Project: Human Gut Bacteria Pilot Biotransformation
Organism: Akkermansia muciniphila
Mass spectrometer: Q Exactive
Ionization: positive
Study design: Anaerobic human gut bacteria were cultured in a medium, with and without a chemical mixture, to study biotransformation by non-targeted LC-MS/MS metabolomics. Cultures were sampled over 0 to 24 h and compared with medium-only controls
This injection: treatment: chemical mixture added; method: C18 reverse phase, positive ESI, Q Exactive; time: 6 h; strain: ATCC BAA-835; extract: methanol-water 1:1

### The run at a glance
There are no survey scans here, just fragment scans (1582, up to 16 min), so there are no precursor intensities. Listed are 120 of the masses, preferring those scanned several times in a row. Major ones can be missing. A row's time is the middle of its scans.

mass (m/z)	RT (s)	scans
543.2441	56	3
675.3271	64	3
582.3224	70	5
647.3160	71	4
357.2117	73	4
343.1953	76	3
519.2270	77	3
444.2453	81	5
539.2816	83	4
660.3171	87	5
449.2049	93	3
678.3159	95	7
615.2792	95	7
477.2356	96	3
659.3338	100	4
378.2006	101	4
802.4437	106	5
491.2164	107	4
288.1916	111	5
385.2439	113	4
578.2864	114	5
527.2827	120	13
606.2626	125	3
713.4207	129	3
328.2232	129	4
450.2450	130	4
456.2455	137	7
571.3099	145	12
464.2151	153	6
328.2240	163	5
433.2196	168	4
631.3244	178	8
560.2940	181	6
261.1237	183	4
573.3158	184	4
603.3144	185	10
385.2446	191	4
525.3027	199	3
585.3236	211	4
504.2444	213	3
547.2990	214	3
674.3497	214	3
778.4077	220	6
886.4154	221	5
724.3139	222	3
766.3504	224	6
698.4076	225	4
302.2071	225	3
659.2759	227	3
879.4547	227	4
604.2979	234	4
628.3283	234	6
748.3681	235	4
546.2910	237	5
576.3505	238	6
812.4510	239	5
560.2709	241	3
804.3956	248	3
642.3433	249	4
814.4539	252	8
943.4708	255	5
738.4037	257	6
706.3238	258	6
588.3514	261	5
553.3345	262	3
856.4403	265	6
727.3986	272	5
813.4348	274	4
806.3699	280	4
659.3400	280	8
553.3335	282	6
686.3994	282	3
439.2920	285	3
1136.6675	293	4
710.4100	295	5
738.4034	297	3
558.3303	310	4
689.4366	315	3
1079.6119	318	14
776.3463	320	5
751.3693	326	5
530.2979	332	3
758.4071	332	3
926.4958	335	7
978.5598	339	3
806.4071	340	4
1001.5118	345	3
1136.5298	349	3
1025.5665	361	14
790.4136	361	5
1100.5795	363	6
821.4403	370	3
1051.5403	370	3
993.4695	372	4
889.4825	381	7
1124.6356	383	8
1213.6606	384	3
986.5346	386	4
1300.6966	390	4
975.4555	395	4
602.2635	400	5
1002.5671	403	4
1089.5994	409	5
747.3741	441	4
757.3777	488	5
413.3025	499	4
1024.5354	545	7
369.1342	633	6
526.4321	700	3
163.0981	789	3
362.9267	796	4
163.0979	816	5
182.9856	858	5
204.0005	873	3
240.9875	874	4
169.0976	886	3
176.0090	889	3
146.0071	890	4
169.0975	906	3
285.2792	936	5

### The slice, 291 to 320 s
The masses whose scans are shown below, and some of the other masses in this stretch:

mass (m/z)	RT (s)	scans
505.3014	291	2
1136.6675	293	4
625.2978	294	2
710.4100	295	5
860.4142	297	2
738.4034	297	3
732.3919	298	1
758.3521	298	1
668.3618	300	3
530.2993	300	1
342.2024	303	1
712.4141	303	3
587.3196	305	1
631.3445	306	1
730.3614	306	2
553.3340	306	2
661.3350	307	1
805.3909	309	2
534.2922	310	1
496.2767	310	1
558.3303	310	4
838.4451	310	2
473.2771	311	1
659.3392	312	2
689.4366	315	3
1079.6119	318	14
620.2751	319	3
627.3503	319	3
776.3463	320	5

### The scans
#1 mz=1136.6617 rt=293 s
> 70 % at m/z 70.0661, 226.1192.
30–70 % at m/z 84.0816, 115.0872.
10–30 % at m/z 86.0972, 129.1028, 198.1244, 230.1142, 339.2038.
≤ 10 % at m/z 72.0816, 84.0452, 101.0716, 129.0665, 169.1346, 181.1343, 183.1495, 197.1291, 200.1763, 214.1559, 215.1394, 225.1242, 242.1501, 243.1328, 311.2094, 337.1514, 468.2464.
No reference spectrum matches. No formula scored well. Small ions: 115.0872 C5H11N2O+, 101.0716 C4H9N2O+, 86.0972 C5H12N+, 84.0816 C5H10N+, 84.0452 C4H6NO+, 70.0661 C4H8N+.

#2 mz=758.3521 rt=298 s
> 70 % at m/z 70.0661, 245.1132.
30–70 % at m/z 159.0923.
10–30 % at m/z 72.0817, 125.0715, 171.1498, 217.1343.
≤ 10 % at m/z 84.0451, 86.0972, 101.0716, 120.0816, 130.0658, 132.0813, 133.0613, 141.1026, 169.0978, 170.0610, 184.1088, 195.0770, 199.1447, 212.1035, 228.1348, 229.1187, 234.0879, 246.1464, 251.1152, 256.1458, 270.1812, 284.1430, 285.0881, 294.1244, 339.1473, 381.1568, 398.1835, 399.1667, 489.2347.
Best ion formula, uncertain: C34H48N9O11+. This scan alone may not settle the call.
Peak assignments: m/z 70.0661 C4H8N+; m/z 72.0817 C4H10N+; m/z 84.0451 C4H6NO+; m/z 101.0716 C4H9N2O+; m/z 120.0816 C8H10N+; m/z 125.0715 C6H9N2O+; m/z 130.0658 C9H8N+; m/z 132.0813 C9H10N+; m/z 141.1026 C7H13N2O+; m/z 159.0923 C10H11N2+; m/z 169.0978 C8H13N2O2+; m/z 170.0610 C11H8NO+; m/z 171.1498 C9H19N2O+; m/z 184.1088 C8H14N3O2+; m/z 195.0770 C9H11N2O3+; m/z 199.1447 C10H19N2O2+; m/z 217.1343 C13H17N2O+; m/z 228.1348 C10H18N3O3+; m/z 229.1187 C10H17N2O4+; m/z 256.1458 C15H18N3O+

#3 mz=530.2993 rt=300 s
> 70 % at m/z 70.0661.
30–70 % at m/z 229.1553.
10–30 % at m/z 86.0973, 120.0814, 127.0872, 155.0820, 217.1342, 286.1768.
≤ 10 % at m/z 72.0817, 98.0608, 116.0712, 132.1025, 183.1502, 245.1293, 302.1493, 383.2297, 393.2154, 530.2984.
Tentatively CCC(C)C(NC(=O)C1CCCN1C(=O)CNC(=O)C1CCCN1C(=O)C(N)Cc1ccccc1)C(=O)O or a related isomer (C27H39N5O6, [M+H]+).
Candidates for C27H39N5O6 [M+H]+, with the chance of each: CCC(C)C(NC(=O)C1CCCN1C(=O)CNC(=O)C1CCCN1C(=O)C(N)Cc1ccccc1)C(=O)O (0.40); CC(C)CC(NC(=O)C1CCCN1C(=O)CNC(=O)C1CCCN1C(=O)C(N)Cc1ccccc1)C(=O)O (in silico) (0.04); something else (0.56)
Peak assignments: m/z 70.0661 C4H8N+; m/z 72.0817 C4H10N+; m/z 86.0973 C5H12N+; m/z 120.0814 C8H10N+; m/z 127.0872 C6H11N2O+; m/z 155.0820 C7H11N2O2+; m/z 183.1502 C10H19N2O+; m/z 217.1342 C13H17N2O+; m/z 229.1553 C11H21N2O3+; m/z 245.1293 C14H17N2O2+; m/z 286.1768 C13H24N3O4+; m/z 383.2297 C18H31N4O5+; m/z 530.2984 precursor

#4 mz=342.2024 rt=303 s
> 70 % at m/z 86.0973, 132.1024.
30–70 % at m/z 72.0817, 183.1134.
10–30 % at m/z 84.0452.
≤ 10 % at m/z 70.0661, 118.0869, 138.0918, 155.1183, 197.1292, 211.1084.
C16H28N3O5+; most likely C16H27N3O5 as [M+H]+. No structure assigned. Likely class: Carboxylic acids and derivatives.
Candidates for C16H27N3O5 [M+H]+, with the chance of each: CC(C)CC(NC(=O)C(NC(=O)C1CCC(=O)N1)C(C)C)C(=O)O (in silico) (0.09); CCC(C)C(NC(=O)C(NC(=O)C1CCC(=O)N1)C(C)C)C(=O)O (in silico) (0.04); something else (0.87)
Peak assignments: m/z 72.0817 C4H10N+; m/z 84.0452 C4H6NO+; m/z 86.0973 C5H12N+; m/z 118.0869 C5H12NO2+; m/z 132.1024 C6H14NO2+; m/z 155.1183 C8H15N2O+; m/z 183.1134 C9H15N2O2+; m/z 211.1084 C10H15N2O3+

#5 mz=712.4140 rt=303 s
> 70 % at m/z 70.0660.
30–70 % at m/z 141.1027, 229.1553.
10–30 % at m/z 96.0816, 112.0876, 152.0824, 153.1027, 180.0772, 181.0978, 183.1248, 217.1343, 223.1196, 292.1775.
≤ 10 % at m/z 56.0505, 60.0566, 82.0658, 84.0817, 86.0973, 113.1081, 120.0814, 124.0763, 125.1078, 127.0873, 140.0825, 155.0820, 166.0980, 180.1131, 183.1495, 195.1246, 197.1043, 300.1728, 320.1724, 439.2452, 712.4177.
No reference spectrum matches. No formula scored well. Small ions: 120.0814 C8H10N+, 96.0816 C6H10N+, 70.0660 C4H8N+.

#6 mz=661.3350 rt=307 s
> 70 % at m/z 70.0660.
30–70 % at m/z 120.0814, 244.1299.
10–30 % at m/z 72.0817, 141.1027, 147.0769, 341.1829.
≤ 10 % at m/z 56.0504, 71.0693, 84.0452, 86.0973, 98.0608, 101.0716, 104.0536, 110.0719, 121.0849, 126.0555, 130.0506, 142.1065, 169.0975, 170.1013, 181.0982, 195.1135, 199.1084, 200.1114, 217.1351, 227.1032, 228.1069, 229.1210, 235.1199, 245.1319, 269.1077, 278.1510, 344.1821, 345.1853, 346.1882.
Best ion formula, uncertain: C30H45N8O9+.
Peak assignments: m/z 56.0504 C3H6N+; m/z 70.0660 C4H8N+; m/z 72.0817 C4H10N+; m/z 84.0452 C4H6NO+; m/z 98.0608 C5H8NO+; m/z 110.0719 C5H8N3+; m/z 120.0814 C8H10N+; m/z 126.0555 C6H8NO2+; m/z 130.0506 C5H8NO3+; m/z 141.1027 C7H13N2O+; m/z 147.0769 C5H11N2O3+; m/z 169.0975 C8H13N2O2+; m/z 199.1084 C9H15N2O3+; m/z 269.1077 C19H13N2+

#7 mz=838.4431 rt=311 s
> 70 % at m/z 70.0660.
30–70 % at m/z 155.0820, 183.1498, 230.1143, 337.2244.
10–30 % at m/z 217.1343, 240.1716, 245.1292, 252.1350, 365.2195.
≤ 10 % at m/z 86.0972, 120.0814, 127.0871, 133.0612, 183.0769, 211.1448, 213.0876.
Tentatively CCC(C)C(NC(=O)C1CCCN1C(=O)CNC(=O)C1CCCN1C(=O)C(Cc1ccccc1)NC(=O)C1CCCN1)C(=O)N1CCCC1C(=O)NC(CC(N)=O)C(=O)O or a related isomer (C41H59N9O10, [M+H]+).
Candidates for C41H59N9O10 [M+H]+, with the chance of each: CCC(C)C(NC(=O)C1CCCN1C(=O)CNC(=O)C1CCCN1C(=O)C(Cc1ccccc1)NC(=O)C1CCCN1)C(=O)N1CCCC1C(=O)NC(CC(N)=O)C(=O)O (0.42); CC(C)CC(NC(=O)C1CCCN1C(=O)CNC(=O)C1CCCN1C(=O)C(Cc1ccccc1)NC(=O)C1CCCN1)C(=O)N1CCCC1C(=O)NC(CC(N)=O)C(=O)O (in silico) (0.03); something else (0.55)
Peak assignments: m/z 70.0660 C4H8N+; m/z 120.0814 C8H10N+; m/z 127.0871 C6H11N2O+; m/z 155.0820 C7H11N2O2+; m/z 183.1498 C10H19N2O+; m/z 211.1448 C11H19N2O2+; m/z 217.1343 C13H17N2O+; m/z 240.1716 C12H22N3O2+; m/z 245.1292 C14H17N2O2+; m/z 252.1350 C12H18N3O3+

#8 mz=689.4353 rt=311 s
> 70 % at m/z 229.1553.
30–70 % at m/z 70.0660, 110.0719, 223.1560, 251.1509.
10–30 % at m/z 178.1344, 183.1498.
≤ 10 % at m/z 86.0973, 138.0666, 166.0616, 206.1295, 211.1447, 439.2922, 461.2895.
Tentatively CC(C)CC(NC(=O)C1CCCN1C(=O)C(CC(C)C)NC(=O)C1CCCN1C(=O)C(CC(C)C)NC(=O)C(N)Cc1cnc[nH]1)C(=O)O or a related isomer (C34H56N8O7, [M+H]+).
Candidates for C34H56N8O7 [M+H]+, with the chance of each: CC(C)CC(NC(=O)C1CCCN1C(=O)C(CC(C)C)NC(=O)C1CCCN1C(=O)C(CC(C)C)NC(=O)C(N)Cc1cnc[nH]1)C(=O)O (0.31); CC(C)CC(N)C(=O)NC(Cc1cnc[nH]1)C(=O)NC(CC(C)C)C(=O)N1CCCC1C(=O)NC(CC(C)C)C(=O)N1CCCC1C(=O)O (0.04); something else (0.65)
Peak assignments: m/z 70.0660 C4H8N+; m/z 86.0973 C5H12N+; m/z 110.0719 C5H8N3+; m/z 138.0666 C6H8N3O+; m/z 178.1344 C10H16N3+; m/z 183.1498 C10H19N2O+; m/z 206.1295 C11H16N3O+; m/z 211.1447 C11H19N2O2+; m/z 229.1553 C11H21N2O3+

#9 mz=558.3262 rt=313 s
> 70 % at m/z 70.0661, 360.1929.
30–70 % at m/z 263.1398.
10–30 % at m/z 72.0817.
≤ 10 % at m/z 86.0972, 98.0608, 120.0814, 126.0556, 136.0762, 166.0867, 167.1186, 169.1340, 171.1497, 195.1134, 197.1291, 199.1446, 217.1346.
[M+H]+ of C29H43N5O6; probably CC(C)C(N)C(=O)NC(C(=O)N1CCCC1C(=O)N1CCCC1C(=O)NC(Cc1ccccc1)C(=O)O)C(C)C or a near isomer.
Peak assignments: m/z 70.0661 C4H8N+; m/z 72.0817 C4H10N+; m/z 98.0608 C5H8NO+; m/z 120.0814 C8H10N+; m/z 126.0556 C6H8NO2+; m/z 136.0762 C8H10NO+; m/z 169.1340 C9H17N2O+; m/z 171.1497 C9H19N2O+; m/z 195.1134 C10H15N2O2+; m/z 199.1446 C10H19N2O2+; m/z 263.1398 C14H19N2O3+; m/z 360.1929 C19H26N3O4+

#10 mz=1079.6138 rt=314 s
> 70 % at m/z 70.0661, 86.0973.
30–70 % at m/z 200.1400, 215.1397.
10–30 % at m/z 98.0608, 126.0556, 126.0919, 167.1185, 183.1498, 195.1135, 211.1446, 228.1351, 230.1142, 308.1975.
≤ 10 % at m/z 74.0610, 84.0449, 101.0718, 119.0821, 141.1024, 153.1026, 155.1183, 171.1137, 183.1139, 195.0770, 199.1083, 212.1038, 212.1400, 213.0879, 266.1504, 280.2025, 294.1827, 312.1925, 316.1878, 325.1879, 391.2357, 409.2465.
Tentatively CCC(C)C(NC(=O)C(N)CC(N)=O)C(=O)N1CCCC1C(=O)N1CCCC1C(=O)NC(CC(C)C)C(=O)NC(C(=O)NC(CCC(N)=O)C(=O)NC(C(=O)N1CCCC1C(=O)NC(C(=O)O)C(C)C)C(C)O)C(C)O or a related isomer (C49H82N12O15, [M+H]+).
Candidates for C49H82N12O15 [M+H]+, with the chance of each: CCC(C)C(NC(=O)C(N)CC(N)=O)C(=O)N1CCCC1C(=O)N1CCCC1C(=O)NC(CC(C)C)C(=O)NC(C(=O)NC(CCC(N)=O)C(=O)NC(C(=O)N1CCCC1C(=O)NC(C(=O)O)C(C)C)C(C)O)C(C)O (0.25); something else (0.75)
Peak assignments: m/z 70.0661 C4H8N+; m/z 74.0610 C3H8NO+; m/z 86.0973 C5H12N+; m/z 98.0608 C5H8NO+; m/z 101.0718 C4H9N2O+; m/z 126.0556 C6H8NO2+; m/z 126.0919 C7H12NO+; m/z 141.1024 C7H13N2O+; m/z 155.1183 C8H15N2O+; m/z 167.1185 C9H15N2O+; m/z 183.1139 C9H15N2O2+; m/z 183.1498 C10H19N2O+; m/z 195.1135 C10H15N2O2+; m/z 200.1400 C9H18N3O2+; m/z 211.1446 C11H19N2O2+; m/z 212.1038 C9H14N3O3+; m/z 215.1397 C10H19N2O3+; m/z 228.1351 C10H18N3O3+; m/z 294.1827 C15H24N3O3+

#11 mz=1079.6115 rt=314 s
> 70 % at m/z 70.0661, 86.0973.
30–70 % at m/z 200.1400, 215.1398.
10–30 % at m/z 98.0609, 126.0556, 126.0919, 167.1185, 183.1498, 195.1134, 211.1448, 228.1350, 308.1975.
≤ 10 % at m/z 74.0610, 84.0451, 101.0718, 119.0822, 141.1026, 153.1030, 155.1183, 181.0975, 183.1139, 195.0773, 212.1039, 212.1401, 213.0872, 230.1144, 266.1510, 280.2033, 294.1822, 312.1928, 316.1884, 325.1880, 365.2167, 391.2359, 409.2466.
Tentatively CCC(C)C(NC(=O)C(N)CC(N)=O)C(=O)N1CCCC1C(=O)N1CCCC1C(=O)NC(CC(C)C)C(=O)NC(C(=O)NC(CCC(N)=O)C(=O)NC(C(=O)N1CCCC1C(=O)NC(C(=O)O)C(C)C)C(C)O)C(C)O or a related isomer (C49H82N12O15, [M+H]+).
Candidates for C49H82N12O15 [M+H]+, with the chance of each: CCC(C)C(NC(=O)C(N)CC(N)=O)C(=O)N1CCCC1C(=O)N1CCCC1C(=O)NC(CC(C)C)C(=O)NC(C(=O)NC(CCC(N)=O)C(=O)NC(C(=O)N1CCCC1C(=O)NC(C(=O)O)C(C)C)C(C)O)C(C)O (0.25); something else (0.75)
Peak assignments: m/z 70.0661 C4H8N+; m/z 74.0610 C3H8NO+; m/z 86.0973 C5H12N+; m/z 98.0609 C5H8NO+; m/z 101.0718 C4H9N2O+; m/z 119.0822 C4H11N2O2+; m/z 126.0556 C6H8NO2+; m/z 126.0919 C7H12NO+; m/z 141.1026 C7H13N2O+; m/z 155.1183 C8H15N2O+; m/z 167.1185 C9H15N2O+; m/z 183.1139 C9H15N2O2+; m/z 183.1498 C10H19N2O+; m/z 195.1134 C10H15N2O2+; m/z 200.1400 C9H18N3O2+; m/z 211.1448 C11H19N2O2+; m/z 212.1039 C9H14N3O3+; m/z 215.1398 C10H19N2O3+; m/z 228.1350 C10H18N3O3+; m/z 280.2033 C15H26N3O2+; m/z 294.1822 C15H24N3O3+

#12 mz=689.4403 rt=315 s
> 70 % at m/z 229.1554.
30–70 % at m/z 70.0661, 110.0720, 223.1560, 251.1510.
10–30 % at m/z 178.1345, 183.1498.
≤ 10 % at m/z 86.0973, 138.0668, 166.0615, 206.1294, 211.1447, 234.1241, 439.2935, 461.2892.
Tentatively CC(C)CC(NC(=O)C1CCCN1C(=O)C(CC(C)C)NC(=O)C1CCCN1C(=O)C(CC(C)C)NC(=O)C(N)Cc1cnc[nH]1)C(=O)O or a related isomer (C34H56N8O7, [M+H]+). This scan alone may not settle the call.
Candidates for C34H56N8O7 [M+H]+, with the chance of each: CC(C)CC(NC(=O)C1CCCN1C(=O)C(CC(C)C)NC(=O)C1CCCN1C(=O)C(CC(C)C)NC(=O)C(N)Cc1cnc[nH]1)C(=O)O (0.28); CC(C)CC(N)C(=O)NC(Cc1cnc[nH]1)C(=O)NC(CC(C)C)C(=O)N1CCCC1C(=O)NC(CC(C)C)C(=O)N1CCCC1C(=O)O (0.03); something else (0.69)
Peak assignments: m/z 70.0661 C4H8N+; m/z 86.0973 C5H12N+; m/z 110.0720 C5H8N3+; m/z 138.0668 C6H8N3O+; m/z 178.1345 C10H16N3+; m/z 183.1498 C10H19N2O+; m/z 206.1294 C11H16N3O+; m/z 211.1447 C11H19N2O2+; m/z 229.1554 C11H21N2O3+

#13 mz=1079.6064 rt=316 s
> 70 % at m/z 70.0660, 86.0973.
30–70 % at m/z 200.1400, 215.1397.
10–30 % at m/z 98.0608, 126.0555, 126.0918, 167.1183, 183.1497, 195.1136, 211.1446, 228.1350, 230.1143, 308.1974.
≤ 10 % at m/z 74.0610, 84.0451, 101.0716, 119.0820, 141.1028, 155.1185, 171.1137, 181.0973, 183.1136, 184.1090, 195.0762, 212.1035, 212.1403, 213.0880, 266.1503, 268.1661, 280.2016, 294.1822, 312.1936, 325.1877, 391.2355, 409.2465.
Tentatively CCC(C)C(NC(=O)C(N)CC(N)=O)C(=O)N1CCCC1C(=O)N1CCCC1C(=O)NC(CC(C)C)C(=O)NC(C(=O)NC(CCC(N)=O)C(=O)NC(C(=O)N1CCCC1C(=O)NC(C(=O)O)C(C)C)C(C)O)C(C)O or a related isomer (C49H82N12O15, [M+H]+).
Candidates for C49H82N12O15 [M+H]+, with the chance of each: CCC(C)C(NC(=O)C(N)CC(N)=O)C(=O)N1CCCC1C(=O)N1CCCC1C(=O)NC(CC(C)C)C(=O)NC(C(=O)NC(CCC(N)=O)C(=O)NC(C(=O)N1CCCC1C(=O)NC(C(=O)O)C(C)C)C(C)O)C(C)O (0.25); something else (0.75)
Peak assignments: m/z 70.0660 C4H8N+; m/z 86.0973 C5H12N+; m/z 98.0608 C5H8NO+; m/z 101.0716 C4H9N2O+; m/z 126.0555 C6H8NO2+; m/z 126.0918 C7H12NO+; m/z 141.1028 C7H13N2O+; m/z 155.1185 C8H15N2O+; m/z 167.1183 C9H15N2O+; m/z 183.1136 C9H15N2O2+; m/z 183.1497 C10H19N2O+; m/z 195.1136 C10H15N2O2+; m/z 200.1400 C9H18N3O2+; m/z 211.1446 C11H19N2O2+; m/z 212.1035 C9H14N3O3+; m/z 215.1397 C10H19N2O3+; m/z 228.1350 C10H18N3O3+; m/z 294.1822 C15H24N3O3+

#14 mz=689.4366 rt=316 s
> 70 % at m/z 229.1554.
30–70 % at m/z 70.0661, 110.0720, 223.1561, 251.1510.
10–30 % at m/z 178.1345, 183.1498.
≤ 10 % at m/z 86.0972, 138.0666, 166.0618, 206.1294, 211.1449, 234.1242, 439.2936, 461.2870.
Tentatively CC(C)CC(NC(=O)C1CCCN1C(=O)C(CC(C)C)NC(=O)C1CCCN1C(=O)C(CC(C)C)NC(=O)C(N)Cc1cnc[nH]1)C(=O)O or a related isomer (C34H56N8O7, [M+H]+).
Candidates for C34H56N8O7 [M+H]+, with the chance of each: CC(C)CC(NC(=O)C1CCCN1C(=O)C(CC(C)C)NC(=O)C1CCCN1C(=O)C(CC(C)C)NC(=O)C(N)Cc1cnc[nH]1)C(=O)O (0.31); CC(C)CC(N)C(=O)NC(Cc1cnc[nH]1)C(=O)NC(CC(C)C)C(=O)N1CCCC1C(=O)NC(CC(C)C)C(=O)N1CCCC1C(=O)O (0.04); something else (0.65)
Peak assignments: m/z 70.0661 C4H8N+; m/z 86.0972 C5H12N+; m/z 110.0720 C5H8N3+; m/z 138.0666 C6H8N3O+; m/z 178.1345 C10H16N3+; m/z 183.1498 C10H19N2O+; m/z 206.1294 C11H16N3O+; m/z 211.1449 C11H19N2O2+; m/z 229.1554 C11H21N2O3+

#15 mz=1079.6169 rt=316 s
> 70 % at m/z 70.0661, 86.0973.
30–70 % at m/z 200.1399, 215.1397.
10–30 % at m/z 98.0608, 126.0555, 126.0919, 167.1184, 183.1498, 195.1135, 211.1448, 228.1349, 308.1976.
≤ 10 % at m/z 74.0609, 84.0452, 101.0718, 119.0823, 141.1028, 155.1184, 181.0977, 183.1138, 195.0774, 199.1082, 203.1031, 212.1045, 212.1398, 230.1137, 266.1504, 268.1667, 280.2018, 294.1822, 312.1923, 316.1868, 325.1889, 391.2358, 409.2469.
Tentatively CCC(C)C(NC(=O)C(N)CC(N)=O)C(=O)N1CCCC1C(=O)N1CCCC1C(=O)NC(CC(C)C)C(=O)NC(C(=O)NC(CCC(N)=O)C(=O)NC(C(=O)N1CCCC1C(=O)NC(C(=O)O)C(C)C)C(C)O)C(C)O or a related isomer (C49H82N12O15, [M+H]+).
Candidates for C49H82N12O15 [M+H]+, with the chance of each: CCC(C)C(NC(=O)C(N)CC(N)=O)C(=O)N1CCCC1C(=O)N1CCCC1C(=O)NC(CC(C)C)C(=O)NC(C(=O)NC(CCC(N)=O)C(=O)NC(C(=O)N1CCCC1C(=O)NC(C(=O)O)C(C)C)C(C)O)C(C)O (0.25); something else (0.75)
Peak assignments: m/z 70.0661 C4H8N+; m/z 86.0973 C5H12N+; m/z 98.0608 C5H8NO+; m/z 101.0718 C4H9N2O+; m/z 126.0555 C6H8NO2+; m/z 126.0919 C7H12NO+; m/z 141.1028 C7H13N2O+; m/z 155.1184 C8H15N2O+; m/z 167.1184 C9H15N2O+; m/z 183.1138 C9H15N2O2+; m/z 183.1498 C10H19N2O+; m/z 195.1135 C10H15N2O2+; m/z 200.1399 C9H18N3O2+; m/z 211.1448 C11H19N2O2+; m/z 212.1045 C9H14N3O3+; m/z 215.1397 C10H19N2O3+; m/z 228.1349 C10H18N3O3+; m/z 230.1137 C9H16N3O4+; m/z 294.1822 C15H24N3O3+

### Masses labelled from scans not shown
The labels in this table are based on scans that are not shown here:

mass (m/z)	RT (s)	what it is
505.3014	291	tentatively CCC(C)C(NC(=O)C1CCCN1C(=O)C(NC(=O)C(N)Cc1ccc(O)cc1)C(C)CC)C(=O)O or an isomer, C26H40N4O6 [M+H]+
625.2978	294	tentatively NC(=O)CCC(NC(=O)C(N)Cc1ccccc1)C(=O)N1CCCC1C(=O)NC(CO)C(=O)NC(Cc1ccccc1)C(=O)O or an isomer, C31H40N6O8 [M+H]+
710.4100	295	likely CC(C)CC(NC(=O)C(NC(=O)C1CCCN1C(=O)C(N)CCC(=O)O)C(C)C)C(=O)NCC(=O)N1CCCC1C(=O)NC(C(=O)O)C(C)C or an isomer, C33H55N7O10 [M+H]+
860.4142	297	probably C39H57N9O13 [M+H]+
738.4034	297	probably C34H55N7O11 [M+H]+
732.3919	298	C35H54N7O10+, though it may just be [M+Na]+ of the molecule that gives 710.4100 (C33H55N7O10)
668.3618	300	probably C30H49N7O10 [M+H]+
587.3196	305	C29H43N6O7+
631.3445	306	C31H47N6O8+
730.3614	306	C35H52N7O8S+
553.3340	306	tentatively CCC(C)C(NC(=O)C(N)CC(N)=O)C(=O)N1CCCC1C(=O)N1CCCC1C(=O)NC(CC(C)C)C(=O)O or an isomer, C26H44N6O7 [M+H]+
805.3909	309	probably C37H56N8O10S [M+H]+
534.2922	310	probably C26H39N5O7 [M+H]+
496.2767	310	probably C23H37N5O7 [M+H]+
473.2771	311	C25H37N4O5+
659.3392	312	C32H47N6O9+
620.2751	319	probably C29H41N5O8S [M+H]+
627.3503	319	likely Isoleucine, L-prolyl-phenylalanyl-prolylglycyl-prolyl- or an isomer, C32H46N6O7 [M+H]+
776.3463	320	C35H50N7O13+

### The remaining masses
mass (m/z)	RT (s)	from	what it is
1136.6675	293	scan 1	unknown
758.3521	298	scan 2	tentatively C34H48N9O11+
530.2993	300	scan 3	tentatively CCC(C)C(NC(=O)C1CCCN1C(=O)CNC(=O)C1CCCN1C(=O)C(N)Cc1ccccc1)C(=O)O or an isomer, C27H39N5O6 [M+H]+
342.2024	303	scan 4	probably C16H27N3O5 [M+H]+
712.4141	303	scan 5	unknown
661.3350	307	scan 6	tentatively C30H45N8O9+
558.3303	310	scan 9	likely CC(C)C(N)C(=O)NC(C(=O)N1CCCC1C(=O)N1CCCC1C(=O)NC(Cc1ccccc1)C(=O)O)C(C)C or an isomer, C29H43N5O6 [M+H]+
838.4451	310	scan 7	tentatively CCC(C)C(NC(=O)C1CCCN1C(=O)CNC(=O)C1CCCN1C(=O)C(Cc1ccccc1)NC(=O)C1CCCN1)C(=O)N1CCCC1C(=O)NC(CC(N)=O)C(=O)O or an isomer, C41H59N9O10 [M+H]+
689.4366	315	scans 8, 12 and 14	tentatively CC(C)CC(NC(=O)C1CCCN1C(=O)C(CC(C)C)NC(=O)C1CCCN1C(=O)C(CC(C)C)NC(=O)C(N)Cc1cnc[nH]1)C(=O)O or an isomer, C34H56N8O7 [M+H]+
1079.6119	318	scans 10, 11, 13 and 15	tentatively CCC(C)C(NC(=O)C(N)CC(N)=O)C(=O)N1CCCC1C(=O)N1CCCC1C(=O)NC(CC(C)C)C(=O)NC(C(=O)NC(CCC(N)=O)C(=O)NC(C(=O)N1CCCC1C(=O)NC(C(=O)O)C(C)C)C(C)O)C(C)O or an isomer, C49H82N12O15 [M+H]+